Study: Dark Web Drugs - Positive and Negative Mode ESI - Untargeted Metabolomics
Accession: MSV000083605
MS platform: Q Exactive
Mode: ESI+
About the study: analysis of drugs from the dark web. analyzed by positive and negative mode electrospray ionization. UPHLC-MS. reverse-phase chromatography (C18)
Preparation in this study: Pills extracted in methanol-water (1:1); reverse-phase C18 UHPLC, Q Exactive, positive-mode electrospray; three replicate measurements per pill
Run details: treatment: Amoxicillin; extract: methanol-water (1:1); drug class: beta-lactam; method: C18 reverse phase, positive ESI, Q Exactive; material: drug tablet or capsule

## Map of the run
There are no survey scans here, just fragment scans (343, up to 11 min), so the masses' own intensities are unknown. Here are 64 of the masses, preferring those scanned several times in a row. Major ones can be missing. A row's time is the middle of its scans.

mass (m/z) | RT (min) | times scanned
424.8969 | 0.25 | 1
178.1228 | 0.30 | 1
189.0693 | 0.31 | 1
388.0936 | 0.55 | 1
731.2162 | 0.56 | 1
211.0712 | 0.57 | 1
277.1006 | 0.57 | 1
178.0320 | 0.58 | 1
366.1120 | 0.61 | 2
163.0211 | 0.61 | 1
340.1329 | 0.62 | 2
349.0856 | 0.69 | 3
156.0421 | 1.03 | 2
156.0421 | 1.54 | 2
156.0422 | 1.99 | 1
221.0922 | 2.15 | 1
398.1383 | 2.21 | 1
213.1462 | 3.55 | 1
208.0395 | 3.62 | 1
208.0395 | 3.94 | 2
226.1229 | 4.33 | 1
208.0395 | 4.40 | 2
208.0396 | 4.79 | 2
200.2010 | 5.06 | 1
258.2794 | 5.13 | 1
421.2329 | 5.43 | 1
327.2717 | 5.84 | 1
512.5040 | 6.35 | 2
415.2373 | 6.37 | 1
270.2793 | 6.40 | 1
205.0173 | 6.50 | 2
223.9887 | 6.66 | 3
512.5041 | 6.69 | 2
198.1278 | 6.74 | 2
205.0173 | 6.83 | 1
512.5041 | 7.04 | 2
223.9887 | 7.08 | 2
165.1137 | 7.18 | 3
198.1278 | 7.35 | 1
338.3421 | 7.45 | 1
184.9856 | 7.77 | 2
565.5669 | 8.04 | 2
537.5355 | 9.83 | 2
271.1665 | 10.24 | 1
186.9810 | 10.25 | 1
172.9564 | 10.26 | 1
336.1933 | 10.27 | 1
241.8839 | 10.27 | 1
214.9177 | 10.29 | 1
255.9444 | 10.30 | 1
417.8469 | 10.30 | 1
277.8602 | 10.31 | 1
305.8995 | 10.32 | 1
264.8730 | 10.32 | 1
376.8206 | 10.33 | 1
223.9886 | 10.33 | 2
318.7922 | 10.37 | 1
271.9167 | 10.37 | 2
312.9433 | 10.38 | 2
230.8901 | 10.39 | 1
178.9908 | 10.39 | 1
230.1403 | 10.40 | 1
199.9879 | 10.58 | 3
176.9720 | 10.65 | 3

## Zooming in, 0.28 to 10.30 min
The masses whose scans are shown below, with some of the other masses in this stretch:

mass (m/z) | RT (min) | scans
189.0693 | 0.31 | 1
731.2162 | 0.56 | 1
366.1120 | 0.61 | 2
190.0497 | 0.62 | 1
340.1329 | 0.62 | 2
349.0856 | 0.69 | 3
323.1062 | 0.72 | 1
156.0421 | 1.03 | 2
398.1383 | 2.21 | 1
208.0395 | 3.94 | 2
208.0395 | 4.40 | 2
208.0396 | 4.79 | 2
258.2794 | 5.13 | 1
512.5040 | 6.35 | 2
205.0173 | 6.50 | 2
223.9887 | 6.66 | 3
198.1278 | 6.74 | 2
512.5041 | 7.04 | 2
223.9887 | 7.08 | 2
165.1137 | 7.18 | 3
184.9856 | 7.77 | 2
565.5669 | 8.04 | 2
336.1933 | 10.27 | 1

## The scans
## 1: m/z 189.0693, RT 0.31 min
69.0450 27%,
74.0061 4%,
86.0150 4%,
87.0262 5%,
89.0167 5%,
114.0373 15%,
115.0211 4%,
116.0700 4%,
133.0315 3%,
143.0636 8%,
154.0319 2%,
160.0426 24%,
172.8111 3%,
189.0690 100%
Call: Ion C7H13N2O2S+, likely [M+H]+ of C7H12N2O2S; structure open. Confidence 0.92. Class: Carboxylic acids and derivatives.
Peaks: m/z 69.0450 C3H5N2+; m/z 74.0061 C2H4NS+; m/z 87.0262 C4H7S+; m/z 89.0167 C2H5N2S+; m/z 114.0373 C5H8NS+ (C2H5NO2 lost); m/z 115.0211 C5H7OS+ (C2H6N2O lost); m/z 116.0700 C5H10NO2+ (C2H3NS lost); m/z 133.0315 C5H9O2S+ (C2H4N2 lost); m/z 143.0636 C6H11N2S+ (CH2O2 lost); m/z 154.0319 C7H8NOS+ (H2O + NH3 lost); m/z 160.0426 C6H10NO2S+ (CH3N lost); m/z 189.0690 precursor

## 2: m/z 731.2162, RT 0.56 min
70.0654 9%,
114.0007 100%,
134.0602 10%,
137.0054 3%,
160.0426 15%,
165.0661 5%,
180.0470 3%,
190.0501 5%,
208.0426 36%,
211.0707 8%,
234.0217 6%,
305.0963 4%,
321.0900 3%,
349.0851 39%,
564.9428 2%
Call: The ion is C32H39N6O10S2+. Confidence 1.00.
Peaks: m/z 70.0654 C4H8N+; m/z 114.0007 C4H4NOS+; m/z 134.0602 C8H8NO+; m/z 160.0426 C6H10NO2S+; m/z 165.0661 C8H9N2O2+; m/z 190.0501 C10H8NO3+; m/z 208.0426 C10H10NO2S+; m/z 211.0707 C9H11N2O4+

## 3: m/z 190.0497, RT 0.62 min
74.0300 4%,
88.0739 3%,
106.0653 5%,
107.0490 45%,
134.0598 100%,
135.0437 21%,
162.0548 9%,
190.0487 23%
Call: Ion formula probably C10H8NO3+. Confidence 0.71.
Candidates for C10H7NO3 [M+H]+, with the chance of each: 4-[(4-hydroxyphenyl)methylidene]-1,3-oxazol-5-one, O=C1OC=NC1=Cc1ccc(O)cc1, p=12%; 4-(4-hydroxyphenyl)-1,3-oxazole-2-carbaldehyde, O=Cc1nc(-c2ccc(O)cc2)co1, p=4%; 4-(2-hydroxyphenyl)-1,3-oxazole-2-carbaldehyde, O=Cc1nc(-c2ccccc2O)co1, p=3%; other, p=81%
Peaks: m/z 106.0653 C7H8N+ (C3O3 lost); m/z 107.0490 C7H7O+ (C3HNO2 lost); m/z 134.0598 C8H8NO+ (C2O2 lost); m/z 135.0437 C8H7O2+ (C2HNO lost); m/z 162.0548 C9H8NO2+ (CO lost); m/z 190.0487 precursor

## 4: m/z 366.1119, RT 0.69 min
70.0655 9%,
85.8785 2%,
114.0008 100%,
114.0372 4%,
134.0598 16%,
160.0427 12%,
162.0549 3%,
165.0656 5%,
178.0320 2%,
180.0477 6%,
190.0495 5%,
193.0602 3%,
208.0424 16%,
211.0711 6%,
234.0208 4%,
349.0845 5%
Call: [M+H]+ of Amoxicillin (C16H19N3O5S); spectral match. CC1(C)SC2C(NC(=O)C(N)c3ccc(O)cc3)C(=O)N2C1C(=O)O Isomers are not excluded.
Peaks: m/z 70.0655 C4H8N+; m/z 114.0008 C4H4NOS+; m/z 134.0598 C8H8NO+; m/z 160.0427 C6H10NO2S+; m/z 162.0549 C9H8NO2+; m/z 165.0656 C8H9N2O2+; m/z 178.0320 C9H8NOS+; m/z 180.0477 C9H10NOS+; m/z 190.0495 C10H8NO3+; m/z 193.0602 C9H9N2O3+; m/z 208.0424 C10H10NO2S+; m/z 211.0711 C9H11N2O4+; m/z 234.0208 C11H8NO3S+; m/z 349.0845 C16H17N2O5S+ (NH3 lost)

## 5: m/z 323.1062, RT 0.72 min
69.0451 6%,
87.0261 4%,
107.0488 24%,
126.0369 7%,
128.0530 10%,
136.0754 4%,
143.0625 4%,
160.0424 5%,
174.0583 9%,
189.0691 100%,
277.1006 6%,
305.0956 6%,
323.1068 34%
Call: The ion is C15H19N2O4S+. Confidence 0.99.
Peaks: m/z 69.0451 C3H5N2+; m/z 107.0488 C7H7O+; m/z 126.0369 C6H8NS+; m/z 128.0530 C6H10NS+; m/z 136.0754 C8H10NO+; m/z 160.0424 C6H10NO2S+; m/z 174.0583 C7H12NO2S+; m/z 189.0691 C7H13N2O2S+; m/z 277.1006 C14H17N2O2S+ (CH2O2 lost); m/z 305.0956 C15H17N2O3S+ (H2O lost); m/z 323.1068 precursor

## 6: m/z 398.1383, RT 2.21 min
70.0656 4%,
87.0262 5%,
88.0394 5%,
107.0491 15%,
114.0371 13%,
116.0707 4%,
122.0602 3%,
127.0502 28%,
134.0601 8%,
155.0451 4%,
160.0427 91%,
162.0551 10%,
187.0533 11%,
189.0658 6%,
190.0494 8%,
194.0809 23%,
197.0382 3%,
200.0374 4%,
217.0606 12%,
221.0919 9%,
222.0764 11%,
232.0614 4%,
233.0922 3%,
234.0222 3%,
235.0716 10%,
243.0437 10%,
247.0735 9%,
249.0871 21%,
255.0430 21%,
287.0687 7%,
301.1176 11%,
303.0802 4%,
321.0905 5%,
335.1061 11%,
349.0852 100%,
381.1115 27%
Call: The ion is C17H24N3O6S+. Confidence 0.97.
Peaks: m/z 87.0262 C4H7S+; m/z 88.0394 C3H6NO2+; m/z 107.0491 C7H7O+; m/z 114.0371 C5H8NS+; m/z 116.0707 C5H10NO2+; m/z 127.0502 C5H7N2O2+; m/z 134.0601 C8H8NO+; m/z 155.0451 C6H7N2O3+; m/z 160.0427 C6H10NO2S+; m/z 162.0551 C9H8NO2+; m/z 189.0658 C10H9N2O2+; m/z 190.0494 C10H8NO3+; m/z 194.0809 C10H12NO3+; m/z 200.0374 C8H10NO3S+; m/z 217.0606 C11H9N2O3+; m/z 221.0919 C11H13N2O3+; m/z 222.0764 C11H12NO4+; m/z 235.0716 C11H11N2O4+; m/z 243.0437 C9H11N2O4S+; m/z 249.0871 C12H13N2O4+; m/z 255.0430 C10H11N2O4S+; m/z 287.0687 C11H15N2O5S+; m/z 301.1176 C16H17N2O4+; m/z 303.0802 C15H15N2O3S+; m/z 321.0905 C15H17N2O4S+ (C2H7NO2 lost); m/z 335.1061 C16H19N2O4S+ (CH5NO2 lost); m/z 349.0852 C16H17N2O5S+; m/z 381.1115 C17H21N2O6S+ (NH3 lost)

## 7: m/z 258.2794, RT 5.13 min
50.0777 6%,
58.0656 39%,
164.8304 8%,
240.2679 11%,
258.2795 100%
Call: The ion is C16H36NO+. Confidence 0.99.
Candidates for C16H35NO [M+H]+, with the chance of each: 14-(dimethylamino)tetradecan-2-ol, CC(O)CCCCCCCCCCCCN(C)C, p=27%; 1-(dimethylamino)tetradecan-3-ol, CCCCCCCCCCCC(O)CCN(C)C, p=12%; other, p=61%
Peaks: m/z 58.0656 C3H8N+; m/z 240.2679 C16H34N+ (H2O lost); m/z 258.2795 precursor

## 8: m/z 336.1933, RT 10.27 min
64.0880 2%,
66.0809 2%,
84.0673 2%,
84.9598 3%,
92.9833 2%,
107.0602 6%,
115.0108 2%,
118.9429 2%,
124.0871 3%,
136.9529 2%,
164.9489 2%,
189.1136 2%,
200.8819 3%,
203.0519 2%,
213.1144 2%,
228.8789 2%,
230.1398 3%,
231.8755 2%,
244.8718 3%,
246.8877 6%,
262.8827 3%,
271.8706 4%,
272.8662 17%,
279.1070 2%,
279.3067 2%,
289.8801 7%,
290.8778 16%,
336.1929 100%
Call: No confident match or formula.

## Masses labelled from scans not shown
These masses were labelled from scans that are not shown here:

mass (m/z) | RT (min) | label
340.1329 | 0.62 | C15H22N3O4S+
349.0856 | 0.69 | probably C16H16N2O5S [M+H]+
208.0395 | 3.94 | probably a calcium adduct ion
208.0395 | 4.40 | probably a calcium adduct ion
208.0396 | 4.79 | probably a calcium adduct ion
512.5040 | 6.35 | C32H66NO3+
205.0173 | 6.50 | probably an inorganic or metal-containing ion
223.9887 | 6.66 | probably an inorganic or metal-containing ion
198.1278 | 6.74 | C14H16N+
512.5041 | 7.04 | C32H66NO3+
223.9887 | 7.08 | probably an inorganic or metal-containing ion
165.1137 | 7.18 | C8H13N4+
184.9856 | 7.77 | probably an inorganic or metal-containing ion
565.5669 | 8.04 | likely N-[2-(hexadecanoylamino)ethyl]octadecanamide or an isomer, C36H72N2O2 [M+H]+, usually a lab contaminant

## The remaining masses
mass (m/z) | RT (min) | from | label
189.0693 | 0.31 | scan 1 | probably C7H12N2O2S [M+H]+
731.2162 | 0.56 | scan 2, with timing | probably [2M+H]+ of the molecule that gives 366.1120 (putatively Amoxicillin)
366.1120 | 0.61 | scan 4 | putatively Amoxicillin, C16H19N3O5S [M+H]+
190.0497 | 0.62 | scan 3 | tentatively C10H8NO3+
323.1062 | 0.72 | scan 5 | C15H19N2O4S+
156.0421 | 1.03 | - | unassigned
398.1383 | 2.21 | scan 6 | C17H24N3O6S+
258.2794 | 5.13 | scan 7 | C16H36NO+
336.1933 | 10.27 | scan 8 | unassigned

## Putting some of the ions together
- At 0.61 min, 2 masses probably come from one molecule, putatively Amoxicillin (C16H19N3O5S): 366.1120 [M+H]+ and 731.2162 [2M+H]+.